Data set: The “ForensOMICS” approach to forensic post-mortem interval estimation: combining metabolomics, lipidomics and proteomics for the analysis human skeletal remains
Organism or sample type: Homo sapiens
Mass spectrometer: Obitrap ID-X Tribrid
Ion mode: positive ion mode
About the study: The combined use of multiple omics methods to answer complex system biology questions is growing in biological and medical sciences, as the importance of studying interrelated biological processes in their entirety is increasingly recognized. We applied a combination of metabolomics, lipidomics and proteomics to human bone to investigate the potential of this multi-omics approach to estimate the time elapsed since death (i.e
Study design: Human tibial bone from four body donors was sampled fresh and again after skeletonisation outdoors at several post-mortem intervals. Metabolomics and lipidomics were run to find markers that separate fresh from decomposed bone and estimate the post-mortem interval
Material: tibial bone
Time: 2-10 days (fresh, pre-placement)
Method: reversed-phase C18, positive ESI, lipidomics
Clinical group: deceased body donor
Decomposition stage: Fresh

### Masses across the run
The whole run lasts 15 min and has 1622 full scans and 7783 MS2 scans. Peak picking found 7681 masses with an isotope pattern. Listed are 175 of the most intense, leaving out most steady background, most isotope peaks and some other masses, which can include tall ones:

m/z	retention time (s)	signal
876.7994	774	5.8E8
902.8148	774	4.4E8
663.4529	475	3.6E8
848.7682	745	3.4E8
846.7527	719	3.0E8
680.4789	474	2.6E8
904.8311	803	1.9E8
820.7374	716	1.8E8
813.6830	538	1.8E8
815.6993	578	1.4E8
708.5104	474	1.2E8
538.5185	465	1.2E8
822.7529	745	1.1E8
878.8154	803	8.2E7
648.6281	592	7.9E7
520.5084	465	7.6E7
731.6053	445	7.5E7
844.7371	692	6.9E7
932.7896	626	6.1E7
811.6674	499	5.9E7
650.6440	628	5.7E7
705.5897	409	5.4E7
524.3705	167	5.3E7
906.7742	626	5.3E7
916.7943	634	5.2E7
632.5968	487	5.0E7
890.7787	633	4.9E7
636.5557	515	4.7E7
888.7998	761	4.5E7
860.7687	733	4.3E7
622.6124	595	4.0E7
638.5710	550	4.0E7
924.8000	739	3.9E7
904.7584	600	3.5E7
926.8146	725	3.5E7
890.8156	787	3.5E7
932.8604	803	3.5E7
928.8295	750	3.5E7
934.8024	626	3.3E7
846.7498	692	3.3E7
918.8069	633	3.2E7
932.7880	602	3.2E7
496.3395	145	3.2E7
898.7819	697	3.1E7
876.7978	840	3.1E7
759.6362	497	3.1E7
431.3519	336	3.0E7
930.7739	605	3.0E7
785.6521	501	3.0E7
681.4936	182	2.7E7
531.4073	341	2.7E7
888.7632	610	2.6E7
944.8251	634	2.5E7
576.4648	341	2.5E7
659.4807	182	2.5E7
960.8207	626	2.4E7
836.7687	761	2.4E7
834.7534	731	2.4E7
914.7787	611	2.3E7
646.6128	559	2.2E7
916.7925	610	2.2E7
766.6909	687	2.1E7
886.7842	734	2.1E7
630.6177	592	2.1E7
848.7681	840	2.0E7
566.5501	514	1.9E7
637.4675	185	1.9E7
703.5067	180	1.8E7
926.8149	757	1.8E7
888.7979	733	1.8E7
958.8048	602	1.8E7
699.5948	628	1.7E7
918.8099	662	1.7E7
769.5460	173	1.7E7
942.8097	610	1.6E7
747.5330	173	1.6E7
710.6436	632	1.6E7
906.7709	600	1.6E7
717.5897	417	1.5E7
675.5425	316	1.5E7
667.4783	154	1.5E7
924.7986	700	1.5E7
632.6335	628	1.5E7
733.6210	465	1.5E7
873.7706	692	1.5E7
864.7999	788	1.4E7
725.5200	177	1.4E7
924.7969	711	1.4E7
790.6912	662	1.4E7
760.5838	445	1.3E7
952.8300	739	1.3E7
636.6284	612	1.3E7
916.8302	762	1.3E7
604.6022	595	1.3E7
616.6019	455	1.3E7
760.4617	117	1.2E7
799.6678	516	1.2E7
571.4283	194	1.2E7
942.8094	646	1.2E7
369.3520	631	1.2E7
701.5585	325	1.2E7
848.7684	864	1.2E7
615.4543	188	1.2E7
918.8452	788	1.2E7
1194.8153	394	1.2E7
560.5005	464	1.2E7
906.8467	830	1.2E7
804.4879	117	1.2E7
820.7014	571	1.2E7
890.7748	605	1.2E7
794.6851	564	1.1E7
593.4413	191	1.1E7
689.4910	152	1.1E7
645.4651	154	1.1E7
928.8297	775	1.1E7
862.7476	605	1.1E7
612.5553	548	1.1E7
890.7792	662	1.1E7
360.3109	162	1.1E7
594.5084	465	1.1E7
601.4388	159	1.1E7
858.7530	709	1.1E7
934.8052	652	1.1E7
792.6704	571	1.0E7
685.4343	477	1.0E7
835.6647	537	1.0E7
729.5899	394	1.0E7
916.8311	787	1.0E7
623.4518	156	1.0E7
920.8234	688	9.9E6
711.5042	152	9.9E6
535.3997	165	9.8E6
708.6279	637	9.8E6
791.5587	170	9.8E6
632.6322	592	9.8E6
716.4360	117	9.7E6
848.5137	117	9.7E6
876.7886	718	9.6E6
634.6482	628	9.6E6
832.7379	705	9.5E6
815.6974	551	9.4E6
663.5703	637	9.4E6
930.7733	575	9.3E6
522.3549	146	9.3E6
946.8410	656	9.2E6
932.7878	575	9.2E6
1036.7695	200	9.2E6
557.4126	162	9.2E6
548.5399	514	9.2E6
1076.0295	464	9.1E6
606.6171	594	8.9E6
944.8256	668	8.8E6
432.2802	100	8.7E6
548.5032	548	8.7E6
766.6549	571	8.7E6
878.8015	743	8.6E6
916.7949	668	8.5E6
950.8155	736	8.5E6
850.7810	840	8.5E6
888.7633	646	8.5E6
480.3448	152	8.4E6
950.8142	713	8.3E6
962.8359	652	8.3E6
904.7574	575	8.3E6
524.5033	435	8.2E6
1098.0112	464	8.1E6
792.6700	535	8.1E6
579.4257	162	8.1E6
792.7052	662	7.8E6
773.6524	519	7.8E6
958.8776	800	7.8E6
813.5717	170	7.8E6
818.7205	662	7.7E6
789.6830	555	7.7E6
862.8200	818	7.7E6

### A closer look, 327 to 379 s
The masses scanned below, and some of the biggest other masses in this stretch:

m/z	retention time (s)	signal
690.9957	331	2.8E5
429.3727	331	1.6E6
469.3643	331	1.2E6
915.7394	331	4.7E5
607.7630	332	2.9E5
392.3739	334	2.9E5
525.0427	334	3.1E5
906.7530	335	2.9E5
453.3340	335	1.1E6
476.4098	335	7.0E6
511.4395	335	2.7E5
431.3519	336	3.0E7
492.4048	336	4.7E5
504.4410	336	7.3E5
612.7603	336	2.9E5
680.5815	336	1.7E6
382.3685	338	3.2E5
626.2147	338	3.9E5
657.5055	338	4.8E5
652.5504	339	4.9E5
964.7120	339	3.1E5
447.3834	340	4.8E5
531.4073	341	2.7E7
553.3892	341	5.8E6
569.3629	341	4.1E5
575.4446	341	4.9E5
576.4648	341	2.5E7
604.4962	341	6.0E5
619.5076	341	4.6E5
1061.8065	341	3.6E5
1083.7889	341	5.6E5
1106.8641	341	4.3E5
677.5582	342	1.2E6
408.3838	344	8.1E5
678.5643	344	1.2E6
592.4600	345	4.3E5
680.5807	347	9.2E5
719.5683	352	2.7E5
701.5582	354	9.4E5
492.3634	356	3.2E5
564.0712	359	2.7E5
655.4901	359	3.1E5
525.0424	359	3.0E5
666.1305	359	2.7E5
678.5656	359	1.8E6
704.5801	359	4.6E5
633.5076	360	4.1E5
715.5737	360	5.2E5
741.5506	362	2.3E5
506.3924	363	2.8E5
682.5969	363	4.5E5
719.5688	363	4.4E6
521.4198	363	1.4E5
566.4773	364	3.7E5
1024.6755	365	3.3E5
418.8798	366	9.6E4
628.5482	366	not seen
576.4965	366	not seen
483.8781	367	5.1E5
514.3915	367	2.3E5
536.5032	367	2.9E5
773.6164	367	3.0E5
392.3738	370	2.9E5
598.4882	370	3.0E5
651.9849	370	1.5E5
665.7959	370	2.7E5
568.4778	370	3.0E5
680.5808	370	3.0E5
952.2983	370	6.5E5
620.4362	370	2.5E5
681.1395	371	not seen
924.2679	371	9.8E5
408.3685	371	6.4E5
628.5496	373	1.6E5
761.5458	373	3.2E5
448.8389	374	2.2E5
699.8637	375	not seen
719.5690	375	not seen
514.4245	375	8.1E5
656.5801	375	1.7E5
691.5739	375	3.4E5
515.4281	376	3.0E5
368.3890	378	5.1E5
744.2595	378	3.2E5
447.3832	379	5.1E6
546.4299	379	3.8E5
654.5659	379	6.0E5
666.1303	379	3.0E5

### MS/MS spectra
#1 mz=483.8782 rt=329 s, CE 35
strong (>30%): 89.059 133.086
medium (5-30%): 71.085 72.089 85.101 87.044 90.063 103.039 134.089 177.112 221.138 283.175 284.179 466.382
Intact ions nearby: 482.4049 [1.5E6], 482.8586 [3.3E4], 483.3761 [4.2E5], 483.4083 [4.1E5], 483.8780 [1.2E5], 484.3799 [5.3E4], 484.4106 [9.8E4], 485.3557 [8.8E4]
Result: Small ions: 103.039 C4H7O3+, 89.059 C4H9O2+, 87.044 C4H7O2+, 85.101 C6H13+, 71.085 C5H11+. Often a marker: 89.059 (polyethylene glycol unit); isomers are possible. Formula: undetermined. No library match. The spectrum may be mixed.

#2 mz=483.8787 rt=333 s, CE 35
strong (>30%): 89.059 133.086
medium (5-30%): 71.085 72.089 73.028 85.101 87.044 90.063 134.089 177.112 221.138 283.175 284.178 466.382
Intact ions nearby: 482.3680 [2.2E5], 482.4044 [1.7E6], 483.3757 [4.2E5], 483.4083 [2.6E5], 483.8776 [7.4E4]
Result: Small ions: 89.059 C4H9O2+, 87.044 C4H7O2+, 85.101 C6H13+, 73.028 C3H5O2+, 71.085 C5H11+. Often a marker: 89.059 (polyethylene glycol unit); isomers are possible. Formula: undetermined. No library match. The spectrum may be mixed.

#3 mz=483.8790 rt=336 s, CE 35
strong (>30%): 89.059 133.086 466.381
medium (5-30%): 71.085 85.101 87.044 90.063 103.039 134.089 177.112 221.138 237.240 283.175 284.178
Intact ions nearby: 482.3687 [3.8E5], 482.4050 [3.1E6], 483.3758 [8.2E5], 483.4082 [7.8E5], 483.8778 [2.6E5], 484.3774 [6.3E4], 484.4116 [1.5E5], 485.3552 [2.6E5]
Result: Small ions: 103.039 C4H7O3+, 89.059 C4H9O2+, 87.044 C4H7O2+, 85.101 C6H13+, 71.085 C5H11+. Often a marker: 89.059 (polyethylene glycol unit); isomers are possible. Formula: undetermined. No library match. The spectrum may be mixed.

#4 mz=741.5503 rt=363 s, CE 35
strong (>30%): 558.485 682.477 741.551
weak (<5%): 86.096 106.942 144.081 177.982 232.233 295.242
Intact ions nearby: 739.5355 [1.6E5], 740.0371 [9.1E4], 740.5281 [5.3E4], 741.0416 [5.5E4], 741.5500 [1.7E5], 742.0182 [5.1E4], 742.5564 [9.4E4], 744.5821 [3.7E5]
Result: C39H79N2NaO7P+; most likely C39H79N2O7P as [M+Na]+. No structure assigned. Confidence 0.95. Class: Sphingolipids.
Assigned peaks: 741.551 = C39H79N2NaO7P+ (precursor); 682.477 = C36H70NNaO7P+ loss of C3H9N; 295.242 = C22H31+; 144.081 = C10H10N+

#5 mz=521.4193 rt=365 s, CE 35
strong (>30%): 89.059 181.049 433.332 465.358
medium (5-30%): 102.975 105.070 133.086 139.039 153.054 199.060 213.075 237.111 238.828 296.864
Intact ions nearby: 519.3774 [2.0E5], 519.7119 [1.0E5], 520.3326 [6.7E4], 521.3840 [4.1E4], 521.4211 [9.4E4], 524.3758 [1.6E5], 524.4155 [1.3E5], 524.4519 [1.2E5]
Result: Small ions: 153.054 C8H9O3+, 139.039 C7H7O3+, 105.070 C8H9+, 89.059 C4H9O2+. Often a marker: 89.059 (polyethylene glycol unit); isomers are possible. Formula: undetermined. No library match.

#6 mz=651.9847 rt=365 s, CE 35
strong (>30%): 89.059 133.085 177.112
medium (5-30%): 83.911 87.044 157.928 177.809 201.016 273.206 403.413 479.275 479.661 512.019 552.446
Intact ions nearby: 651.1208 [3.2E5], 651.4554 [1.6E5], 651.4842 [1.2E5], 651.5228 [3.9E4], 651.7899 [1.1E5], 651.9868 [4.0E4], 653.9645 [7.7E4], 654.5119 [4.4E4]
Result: Small ions: 89.059 C4H9O2+, 87.044 C4H7O2+. Often a marker: 89.059 (polyethylene glycol unit); isomers are possible. Formula: undetermined. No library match. The spectrum may be mixed.

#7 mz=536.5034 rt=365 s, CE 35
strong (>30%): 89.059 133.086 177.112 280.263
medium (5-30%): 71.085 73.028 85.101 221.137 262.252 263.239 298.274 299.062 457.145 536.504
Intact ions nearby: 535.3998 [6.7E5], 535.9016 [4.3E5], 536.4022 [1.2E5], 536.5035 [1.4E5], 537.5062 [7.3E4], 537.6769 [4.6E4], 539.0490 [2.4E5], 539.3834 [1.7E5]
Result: Best ion formula, uncertain: C34H66NO3+. This spectrum alone may not be enough to confirm it. Confidence 0.80. The spectrum may be mixed.
Assigned peaks: 536.504 = C34H66NO3+ (precursor); 298.274 = C18H36NO2+; 280.263 = C18H34NO+; 262.252 = C18H32N+; 85.101 = C6H13+; 73.028 = C3H5O2+; 71.085 = C5H11+

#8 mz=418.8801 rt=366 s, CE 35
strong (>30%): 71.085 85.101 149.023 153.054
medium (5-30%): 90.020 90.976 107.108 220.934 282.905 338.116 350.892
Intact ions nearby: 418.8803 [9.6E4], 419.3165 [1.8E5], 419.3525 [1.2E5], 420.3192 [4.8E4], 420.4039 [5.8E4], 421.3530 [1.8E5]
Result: Small ions: 153.054 C8H9O3+, 85.101 C6H13+, 71.085 C5H11+. Formula: undetermined. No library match. The spectrum may be mixed.

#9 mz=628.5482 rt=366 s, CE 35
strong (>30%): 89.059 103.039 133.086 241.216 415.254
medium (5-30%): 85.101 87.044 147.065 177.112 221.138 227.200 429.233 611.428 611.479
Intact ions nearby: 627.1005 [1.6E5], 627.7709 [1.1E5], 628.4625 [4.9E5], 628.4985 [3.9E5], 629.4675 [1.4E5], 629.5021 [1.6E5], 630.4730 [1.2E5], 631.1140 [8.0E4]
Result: C37H74NO6+; most likely C37H70O6 as [M+NH4]+. No structure assigned. This scan alone may not settle the call. Confidence 0.79.
Assigned peaks: 241.216 = C15H29O2+; 227.200 = C14H27O2+; 147.065 = C6H11O4+; 103.039 = C4H7O3+; 87.044 = C4H7O2+; 85.101 = C6H13+

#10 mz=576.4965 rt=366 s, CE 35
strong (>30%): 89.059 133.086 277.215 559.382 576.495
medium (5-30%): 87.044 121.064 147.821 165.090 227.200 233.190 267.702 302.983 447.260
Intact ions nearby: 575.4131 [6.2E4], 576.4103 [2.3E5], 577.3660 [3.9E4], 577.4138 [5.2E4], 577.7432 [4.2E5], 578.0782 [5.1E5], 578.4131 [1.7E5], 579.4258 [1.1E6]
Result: Small ions: 121.064 C8H9O+, 89.059 C4H9O2+, 87.044 C4H7O2+. Often a marker: 89.059 (polyethylene glycol unit); isomers are possible. Formula: undetermined. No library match.

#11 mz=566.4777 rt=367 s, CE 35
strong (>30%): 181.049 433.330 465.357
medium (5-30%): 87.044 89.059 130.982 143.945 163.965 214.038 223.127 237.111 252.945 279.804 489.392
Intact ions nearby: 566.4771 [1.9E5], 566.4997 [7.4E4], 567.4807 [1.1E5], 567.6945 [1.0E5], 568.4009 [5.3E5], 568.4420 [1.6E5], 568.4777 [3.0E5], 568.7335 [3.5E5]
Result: Best ion formula, uncertain: C34H64NO5+. This scan alone may not settle the call. Confidence 0.74.
Assigned peaks: 489.392 = C31H53O4+; 465.357 = C28H49O5+ loss of C6H15N; 237.111 = C13H17O4+; 181.049 = C9H9O4+; 87.044 = C4H7O2+

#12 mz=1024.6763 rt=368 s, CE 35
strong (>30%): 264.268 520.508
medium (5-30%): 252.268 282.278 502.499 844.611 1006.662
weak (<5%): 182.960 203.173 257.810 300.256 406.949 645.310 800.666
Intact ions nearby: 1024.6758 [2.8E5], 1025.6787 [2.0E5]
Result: C52H98NO18+; most likely C52H97NO18 as [M+H]+. No structure assigned. Confidence 0.98. Class: Sphingolipids.
Assigned peaks: 1006.662 = C52H96NO17+ loss of H2O; 844.611 = C46H86NO12+ loss of C6H12O6; 282.278 = C18H36NO+; 264.268 = C18H34N+; 252.268 = C17H34N+
Candidates for C52H97NO18 [M+H]+, with the chance of each: 0.29 CCCCCCCCCCCCCC=CC(O)C(COC1OC(CO)C(OC2OC(CO)C(OC3OC(CO)C(O)C(O)C3O)C(O)C2O)C(O)C1O)NC(=O)CCCCCCCCCCCCCCC; 0.09 iGb3Cer d18:1/16:0, CCCCCCCCCCCCCC=CC(O)C(COC1OC(CO)C(OC2OC(CO)C(O)C(OC3OC(CO)C(O)C(O)C3O)C2O)C(O)C1O)NC(=O)CCCCCCCCCCCCCCC; 0.05 CCCCCCCCCCCCCC=CC(O)C(COC1OC(COC2OC(COC3OC(CO)C(O)C(O)C3O)C(O)C(O)C2O)C(O)C(O)C1O)NC(=O)CCCCCCCCCCCCCCC; 0.57 something else

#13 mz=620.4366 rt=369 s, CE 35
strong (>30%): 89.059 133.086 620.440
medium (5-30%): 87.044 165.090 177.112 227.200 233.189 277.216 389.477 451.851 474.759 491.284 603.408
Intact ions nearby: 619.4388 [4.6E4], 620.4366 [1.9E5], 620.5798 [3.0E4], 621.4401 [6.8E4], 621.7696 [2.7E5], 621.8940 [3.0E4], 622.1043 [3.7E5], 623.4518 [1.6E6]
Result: Precursor loses NH3 to 603.408. Small ions: 89.059 C4H9O2+, 87.044 C4H7O2+. Often a marker: 89.059 (polyethylene glycol unit); isomers are possible. Formula: undetermined. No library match. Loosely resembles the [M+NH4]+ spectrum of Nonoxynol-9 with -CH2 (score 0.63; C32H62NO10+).

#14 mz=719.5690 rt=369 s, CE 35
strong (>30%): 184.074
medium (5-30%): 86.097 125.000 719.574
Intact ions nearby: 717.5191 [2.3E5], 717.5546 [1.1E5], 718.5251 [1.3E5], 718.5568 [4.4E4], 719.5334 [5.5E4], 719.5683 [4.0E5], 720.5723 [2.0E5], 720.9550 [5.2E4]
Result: Elutes with scan 4, and together they fit one molecule, C39H79N2O7P, as [M+Na]+ there and [M+H]+ here. That would make the ion C39H80N2O7P+.
Assigned peaks: 719.574 = C39H80N2O7P+ (precursor); 125.000 = C2H6O4P+; 86.097 = C5H12N+

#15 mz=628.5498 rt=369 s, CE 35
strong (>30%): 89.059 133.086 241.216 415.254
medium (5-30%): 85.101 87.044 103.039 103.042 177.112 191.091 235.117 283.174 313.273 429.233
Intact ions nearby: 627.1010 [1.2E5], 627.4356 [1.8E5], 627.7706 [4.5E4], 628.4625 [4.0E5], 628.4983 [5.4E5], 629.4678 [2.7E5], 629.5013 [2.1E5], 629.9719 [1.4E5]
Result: Best ion formula, uncertain: C37H74NO6+.
Assigned peaks: 313.273 = C19H37O3+; 241.216 = C15H29O2+; 235.117 = C10H19O6+; 191.091 = C8H15O5+; 103.039 = C4H7O3+; 87.044 = C4H7O2+; 85.101 = C6H13+

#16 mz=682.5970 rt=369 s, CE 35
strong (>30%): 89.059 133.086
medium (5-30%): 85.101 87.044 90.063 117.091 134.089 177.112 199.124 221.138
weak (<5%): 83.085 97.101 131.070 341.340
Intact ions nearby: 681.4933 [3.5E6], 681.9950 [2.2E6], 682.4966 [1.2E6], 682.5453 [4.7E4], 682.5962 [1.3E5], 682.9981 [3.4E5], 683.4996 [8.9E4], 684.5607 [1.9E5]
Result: Best ion formula, uncertain: C41H80NO6+. Confidence 0.61. The spectrum may be mixed.
Assigned peaks: 341.340 = C22H45O2+; 131.070 = C6H11O3+; 117.091 = C6H13O2+; 97.101 = C7H13+; 87.044 = C4H7O2+; 85.101 = C6H13+; 83.085 = C6H11+

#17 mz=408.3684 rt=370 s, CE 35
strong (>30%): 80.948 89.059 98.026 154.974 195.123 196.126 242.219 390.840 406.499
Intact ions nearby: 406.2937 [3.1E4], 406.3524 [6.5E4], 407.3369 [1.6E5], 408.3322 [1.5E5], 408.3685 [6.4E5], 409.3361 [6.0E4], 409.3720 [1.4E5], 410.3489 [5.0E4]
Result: Best ion formula, uncertain: C22H50NO5+. This spectrum alone may not be enough to confirm it. Some main peaks are unassigned, so the spectrum may be mixed.

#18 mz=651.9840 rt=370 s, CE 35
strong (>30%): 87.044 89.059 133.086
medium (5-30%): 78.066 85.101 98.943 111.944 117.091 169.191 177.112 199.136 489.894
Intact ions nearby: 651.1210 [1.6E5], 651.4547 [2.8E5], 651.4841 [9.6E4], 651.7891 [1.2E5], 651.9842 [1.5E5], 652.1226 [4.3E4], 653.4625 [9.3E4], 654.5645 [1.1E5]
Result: Small ions: 117.091 C6H13O2+, 89.059 C4H9O2+, 87.044 C4H7O2+, 85.101 C6H13+. Often a marker: 89.059 (polyethylene glycol unit); isomers are possible. Formula: undetermined. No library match. The spectrum may be mixed.

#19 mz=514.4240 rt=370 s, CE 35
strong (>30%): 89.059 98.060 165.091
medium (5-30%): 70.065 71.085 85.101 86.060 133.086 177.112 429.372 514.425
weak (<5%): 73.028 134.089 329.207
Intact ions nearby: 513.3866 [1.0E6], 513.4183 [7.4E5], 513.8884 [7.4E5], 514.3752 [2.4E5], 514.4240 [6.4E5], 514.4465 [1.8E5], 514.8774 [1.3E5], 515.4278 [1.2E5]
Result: Small ions: 165.091 C10H13O2+, 98.060 C5H8NO+, 89.059 C4H9O2+, 86.060 C4H8NO+, 85.101 C6H13+, 71.085 C5H11+, 70.065 C4H8N+. Often a marker: 89.059 (polyethylene glycol unit); isomers are possible. Formula: undetermined. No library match. The spectrum may be mixed.

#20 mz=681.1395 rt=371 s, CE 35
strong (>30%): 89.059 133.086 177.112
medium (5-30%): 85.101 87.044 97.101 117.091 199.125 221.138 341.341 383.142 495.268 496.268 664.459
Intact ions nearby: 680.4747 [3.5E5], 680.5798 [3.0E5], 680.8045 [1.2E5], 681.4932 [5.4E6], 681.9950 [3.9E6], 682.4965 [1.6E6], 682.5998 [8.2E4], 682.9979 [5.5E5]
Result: Small ions: 117.091 C6H13O2+, 97.101 C7H13+, 89.059 C4H9O2+, 87.044 C4H7O2+, 85.101 C6H13+. Often a marker: 89.059 (polyethylene glycol unit); isomers are possible. Formula: undetermined. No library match.

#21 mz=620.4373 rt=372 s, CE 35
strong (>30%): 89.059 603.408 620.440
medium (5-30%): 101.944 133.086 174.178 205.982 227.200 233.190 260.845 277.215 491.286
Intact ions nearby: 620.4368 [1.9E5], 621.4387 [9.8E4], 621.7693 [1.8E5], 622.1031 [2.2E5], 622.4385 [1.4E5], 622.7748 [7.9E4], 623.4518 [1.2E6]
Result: Small ions: 89.059 C4H9O2+. Often a marker: 89.059 (polyethylene glycol unit); isomers are possible. Formula: undetermined. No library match.

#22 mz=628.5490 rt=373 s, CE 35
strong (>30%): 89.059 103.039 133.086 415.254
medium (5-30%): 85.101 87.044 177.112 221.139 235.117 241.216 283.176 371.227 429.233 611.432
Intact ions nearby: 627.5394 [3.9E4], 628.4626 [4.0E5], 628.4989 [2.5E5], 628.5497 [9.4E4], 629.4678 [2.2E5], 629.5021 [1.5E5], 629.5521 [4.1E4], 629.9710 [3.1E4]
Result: Best ion formula, uncertain: C37H74NO6+. The spectrum may be mixed.
Assigned peaks: 241.216 = C15H29O2+; 235.117 = C10H19O6+; 103.039 = C4H7O3+; 87.044 = C4H7O2+; 85.101 = C6H13+

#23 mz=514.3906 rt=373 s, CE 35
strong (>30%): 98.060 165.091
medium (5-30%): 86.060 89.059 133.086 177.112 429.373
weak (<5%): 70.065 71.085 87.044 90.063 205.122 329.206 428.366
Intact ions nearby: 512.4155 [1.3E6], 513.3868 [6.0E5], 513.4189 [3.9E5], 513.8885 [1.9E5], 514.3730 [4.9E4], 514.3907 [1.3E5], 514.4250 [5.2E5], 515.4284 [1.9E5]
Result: Small ions: 165.091 C10H13O2+, 98.060 C5H8NO+, 89.059 C4H9O2+, 86.060 C4H8NO+. Often a marker: 89.059 (polyethylene glycol unit); isomers are possible. Formula: undetermined. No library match. The spectrum may be mixed.

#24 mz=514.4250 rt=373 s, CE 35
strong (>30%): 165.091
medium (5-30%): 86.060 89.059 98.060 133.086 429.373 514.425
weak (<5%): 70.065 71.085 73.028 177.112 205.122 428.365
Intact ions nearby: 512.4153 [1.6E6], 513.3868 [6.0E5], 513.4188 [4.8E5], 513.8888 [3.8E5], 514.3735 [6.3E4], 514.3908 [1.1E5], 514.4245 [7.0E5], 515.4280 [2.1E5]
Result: Small ions: 165.091 C10H13O2+, 98.060 C5H8NO+, 89.059 C4H9O2+, 86.060 C4H8NO+. Often a marker: 89.059 (polyethylene glycol unit); isomers are possible. Formula: undetermined. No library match.

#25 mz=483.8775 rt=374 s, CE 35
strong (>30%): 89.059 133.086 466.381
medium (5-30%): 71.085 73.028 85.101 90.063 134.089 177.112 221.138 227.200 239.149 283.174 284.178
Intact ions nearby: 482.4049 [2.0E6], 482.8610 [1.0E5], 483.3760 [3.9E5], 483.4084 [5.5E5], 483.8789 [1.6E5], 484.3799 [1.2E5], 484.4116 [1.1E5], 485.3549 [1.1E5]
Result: Small ions: 89.059 C4H9O2+, 85.101 C6H13+, 73.028 C3H5O2+, 71.085 C5H11+. Often a marker: 89.059 (polyethylene glycol unit); isomers are possible. Formula: undetermined. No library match. The spectrum may be mixed.

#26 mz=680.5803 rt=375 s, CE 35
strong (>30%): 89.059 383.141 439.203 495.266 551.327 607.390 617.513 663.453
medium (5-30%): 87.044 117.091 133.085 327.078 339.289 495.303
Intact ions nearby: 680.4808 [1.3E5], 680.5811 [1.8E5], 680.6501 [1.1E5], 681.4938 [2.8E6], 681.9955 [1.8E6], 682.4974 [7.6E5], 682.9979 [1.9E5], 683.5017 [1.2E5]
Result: Best ion formula, uncertain: C41H78NO6+. Some main peaks are unassigned, so the spectrum may be mixed. The spectrum may be mixed.

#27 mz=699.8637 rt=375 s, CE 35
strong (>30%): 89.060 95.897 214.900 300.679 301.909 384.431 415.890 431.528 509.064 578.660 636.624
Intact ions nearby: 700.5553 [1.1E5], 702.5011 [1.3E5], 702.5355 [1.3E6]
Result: Reads as inorganic or metal-containing ion. Confidence 0.65.

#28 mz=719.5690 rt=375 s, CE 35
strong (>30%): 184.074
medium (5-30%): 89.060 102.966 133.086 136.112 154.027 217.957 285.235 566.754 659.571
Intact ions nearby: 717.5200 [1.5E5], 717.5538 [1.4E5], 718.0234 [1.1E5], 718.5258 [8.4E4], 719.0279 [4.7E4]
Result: Best ion formula, uncertain: C39H80N2O7P+.

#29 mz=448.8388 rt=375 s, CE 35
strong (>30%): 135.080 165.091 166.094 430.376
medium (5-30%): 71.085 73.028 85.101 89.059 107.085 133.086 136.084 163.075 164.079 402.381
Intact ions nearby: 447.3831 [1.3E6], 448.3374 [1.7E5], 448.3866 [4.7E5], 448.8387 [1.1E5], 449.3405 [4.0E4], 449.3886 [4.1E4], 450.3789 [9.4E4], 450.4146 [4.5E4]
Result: Small ions: 165.091 C10H13O2+, 135.080 C9H11O+, 107.085 C8H11+, 89.059 C4H9O2+, 85.101 C6H13+, 73.028 C3H5O2+, 71.085 C5H11+. Often a marker: 89.059 (polyethylene glycol unit); isomers are possible. Formula: undetermined. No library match. The spectrum may be mixed.

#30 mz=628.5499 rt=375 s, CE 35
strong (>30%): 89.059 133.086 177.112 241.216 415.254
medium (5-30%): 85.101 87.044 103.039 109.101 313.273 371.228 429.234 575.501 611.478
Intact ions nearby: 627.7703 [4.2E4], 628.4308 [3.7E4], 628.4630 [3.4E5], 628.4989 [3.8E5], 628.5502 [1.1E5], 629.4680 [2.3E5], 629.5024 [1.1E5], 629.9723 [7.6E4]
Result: Best ion formula, uncertain: C37H74NO6+. The spectrum may be mixed.
Assigned peaks: 575.501 = C37H67O4+ loss of 2 H2O + NH3; 313.273 = C19H37O3+; 241.216 = C15H29O2+; 109.101 = C8H13+; 103.039 = C4H7O3+; 87.044 = C4H7O2+; 85.101 = C6H13+

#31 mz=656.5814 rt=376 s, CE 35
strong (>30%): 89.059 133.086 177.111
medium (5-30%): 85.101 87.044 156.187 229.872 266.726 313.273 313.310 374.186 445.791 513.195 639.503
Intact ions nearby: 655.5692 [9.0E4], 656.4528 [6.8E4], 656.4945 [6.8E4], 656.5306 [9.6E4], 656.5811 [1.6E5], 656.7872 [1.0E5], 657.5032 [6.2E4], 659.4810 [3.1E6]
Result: Best ion formula, uncertain: C39H78NO6+. The spectrum may be mixed.
Assigned peaks: 313.273 = C19H37O3+; 87.044 = C4H7O2+; 85.101 = C6H13+

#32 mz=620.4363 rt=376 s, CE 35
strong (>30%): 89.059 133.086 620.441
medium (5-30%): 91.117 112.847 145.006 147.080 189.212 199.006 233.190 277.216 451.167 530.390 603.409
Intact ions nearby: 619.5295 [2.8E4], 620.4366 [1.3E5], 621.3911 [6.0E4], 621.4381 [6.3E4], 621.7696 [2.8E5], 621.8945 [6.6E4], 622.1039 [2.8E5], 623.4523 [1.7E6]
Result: Precursor loses NH3 to 603.409. Small ions: 89.059 C4H9O2+. Often a marker: 89.059 (polyethylene glycol unit); isomers are possible. Formula: undetermined. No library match.

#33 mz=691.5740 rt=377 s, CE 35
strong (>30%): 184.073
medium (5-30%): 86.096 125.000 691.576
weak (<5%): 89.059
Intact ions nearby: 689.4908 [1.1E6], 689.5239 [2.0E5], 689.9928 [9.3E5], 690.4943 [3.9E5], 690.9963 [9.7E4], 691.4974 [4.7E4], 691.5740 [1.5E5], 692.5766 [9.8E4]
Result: sphingomyelin; SM 33:0;O2; C38H79N2O6P; [M+H]+.
Assigned peaks: 691.576 = C38H80N2O6P+ (precursor); 184.073 = C5H15NO4P+; 125.000 = C2H6O4P+; 86.096 = C5H12N+

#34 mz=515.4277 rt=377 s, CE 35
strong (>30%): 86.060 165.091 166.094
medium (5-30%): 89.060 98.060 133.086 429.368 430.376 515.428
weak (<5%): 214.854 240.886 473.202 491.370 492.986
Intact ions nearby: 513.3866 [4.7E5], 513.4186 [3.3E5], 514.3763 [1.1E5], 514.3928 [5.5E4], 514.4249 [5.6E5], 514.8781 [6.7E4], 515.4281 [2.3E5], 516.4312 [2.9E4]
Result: Small ions: 165.091 C10H13O2+, 98.060 C5H8NO+, 89.060 C4H9O2+, 86.060 C4H8NO+. Formula: undetermined. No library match.

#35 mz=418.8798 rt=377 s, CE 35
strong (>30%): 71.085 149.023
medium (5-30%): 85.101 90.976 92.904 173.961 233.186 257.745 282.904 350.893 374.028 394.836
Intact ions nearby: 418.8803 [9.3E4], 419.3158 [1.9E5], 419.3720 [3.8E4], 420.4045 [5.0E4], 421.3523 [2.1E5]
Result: Small ions: 85.101 C6H13+, 71.085 C5H11+. Formula: undetermined. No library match. The spectrum may be mixed.

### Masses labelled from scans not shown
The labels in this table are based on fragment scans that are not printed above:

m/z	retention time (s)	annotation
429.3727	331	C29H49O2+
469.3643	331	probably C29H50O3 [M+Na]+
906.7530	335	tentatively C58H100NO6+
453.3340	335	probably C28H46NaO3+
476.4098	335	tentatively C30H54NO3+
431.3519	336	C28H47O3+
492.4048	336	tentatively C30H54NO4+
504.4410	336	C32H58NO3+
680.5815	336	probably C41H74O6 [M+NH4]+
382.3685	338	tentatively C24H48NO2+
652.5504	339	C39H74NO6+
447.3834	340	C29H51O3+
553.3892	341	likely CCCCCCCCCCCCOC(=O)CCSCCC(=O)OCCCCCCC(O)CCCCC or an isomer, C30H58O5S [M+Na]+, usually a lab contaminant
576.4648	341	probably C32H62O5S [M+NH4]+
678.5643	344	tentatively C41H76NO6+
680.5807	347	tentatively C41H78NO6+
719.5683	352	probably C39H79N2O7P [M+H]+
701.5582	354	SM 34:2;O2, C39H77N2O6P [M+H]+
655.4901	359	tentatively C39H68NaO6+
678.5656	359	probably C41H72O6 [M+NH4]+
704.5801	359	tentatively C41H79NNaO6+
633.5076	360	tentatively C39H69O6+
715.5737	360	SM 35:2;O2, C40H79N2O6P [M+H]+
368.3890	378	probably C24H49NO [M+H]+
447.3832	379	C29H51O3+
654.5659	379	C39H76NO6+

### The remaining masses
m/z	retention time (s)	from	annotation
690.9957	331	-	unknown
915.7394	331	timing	probably [2M+Na]+ of the molecule that gives 469.3643 (C29H50O3)
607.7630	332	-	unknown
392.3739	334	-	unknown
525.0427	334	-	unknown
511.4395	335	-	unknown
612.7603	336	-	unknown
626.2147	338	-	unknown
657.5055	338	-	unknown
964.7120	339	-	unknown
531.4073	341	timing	probably [M+H]+ of the molecule that gives 553.3892 (likely CCCCCCCCCCCCOC(=O)CCSCCC(=O)OCCCCCCC(O)CCCCC or an isomer), usually a lab contaminant
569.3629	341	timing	probably [M+K]+ of the molecule that gives 553.3892 (likely CCCCCCCCCCCCOC(=O)CCSCCC(=O)OCCCCCCC(O)CCCCC or an isomer), usually a lab contaminant
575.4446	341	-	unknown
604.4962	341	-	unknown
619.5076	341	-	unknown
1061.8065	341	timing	probably [2M+H]+ of the molecule that gives 553.3892 (likely CCCCCCCCCCCCOC(=O)CCSCCC(=O)OCCCCCCC(O)CCCCC or an isomer), usually a lab contaminant
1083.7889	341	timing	probably [2M+Na]+ of the molecule that gives 553.3892 (likely CCCCCCCCCCCCOC(=O)CCSCCC(=O)OCCCCCCC(O)CCCCC or an isomer), usually a lab contaminant
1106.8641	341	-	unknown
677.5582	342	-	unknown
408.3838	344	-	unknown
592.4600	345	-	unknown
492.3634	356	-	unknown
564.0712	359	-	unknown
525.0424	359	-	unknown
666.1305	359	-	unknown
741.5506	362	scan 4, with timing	probably [M+Na]+ of the molecule that gives 719.5688 (C39H79N2O7P)
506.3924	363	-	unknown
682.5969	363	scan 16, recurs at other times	tentatively C41H80NO6+ (the spectrum may be mixed) (perhaps background, or a peak's tail)
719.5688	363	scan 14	probably C39H79N2O7P [M+H]+
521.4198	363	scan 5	unknown
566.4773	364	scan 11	tentatively C34H64NO5+
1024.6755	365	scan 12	probably C52H97NO18 [M+H]+
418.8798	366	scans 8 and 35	unknown
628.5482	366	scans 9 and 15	probably C37H70O6 [M+NH4]+ (not in the survey scan, so doubtful)
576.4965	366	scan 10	unknown
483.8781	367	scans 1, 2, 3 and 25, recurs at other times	unknown (perhaps background, or a peak's tail)
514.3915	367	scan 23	unknown
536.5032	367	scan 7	tentatively C34H66NO3+ (the spectrum may be mixed)
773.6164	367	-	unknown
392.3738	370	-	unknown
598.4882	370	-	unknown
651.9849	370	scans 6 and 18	unknown
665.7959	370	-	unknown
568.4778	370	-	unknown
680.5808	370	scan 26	tentatively C41H78NO6+ (the spectrum may be mixed)
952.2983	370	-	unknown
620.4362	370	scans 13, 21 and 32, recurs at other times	unknown (perhaps background, or a peak's tail)
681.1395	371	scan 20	unknown
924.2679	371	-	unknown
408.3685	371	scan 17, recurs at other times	tentatively C22H50NO5+ (the spectrum may be mixed) (perhaps background, or a peak's tail)
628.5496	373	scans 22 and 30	tentatively C37H74NO6+ (the spectrum may be mixed)
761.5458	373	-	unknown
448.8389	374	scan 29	unknown
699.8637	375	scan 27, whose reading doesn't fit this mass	unknown
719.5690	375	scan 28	tentatively C39H80N2O7P+ (not in the survey scan, so doubtful)
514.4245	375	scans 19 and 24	unknown
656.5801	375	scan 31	tentatively C39H78NO6+ (the spectrum may be mixed)
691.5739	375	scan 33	SM 33:0;O2, C38H79N2O6P [M+H]+
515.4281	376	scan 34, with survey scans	probably an isotope peak of 514.4245
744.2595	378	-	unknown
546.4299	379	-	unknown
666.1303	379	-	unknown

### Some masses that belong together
- At 331 s, 2 masses probably come from one molecule, C29H50O3: 469.3643 [M+Na]+ and 915.7394 [2M+Na]+.
- At 341 s, 5 masses probably come from one molecule, likely CCCCCCCCCCCCOC(=O)CCSCCC(=O)OCCCCCCC(O)CCCCC or an isomer (C30H58O5S), usually a lab contaminant: 553.3892 [M+Na]+, 531.4073 [M+H]+, 569.3629 [M+K]+, 1061.8065 [2M+H]+ and 1083.7889 [2M+Na]+.
- At 363 s, 2 masses probably come from one molecule, C39H79N2O7P: 719.5688 [M+H]+ and 741.5506 [M+Na]+.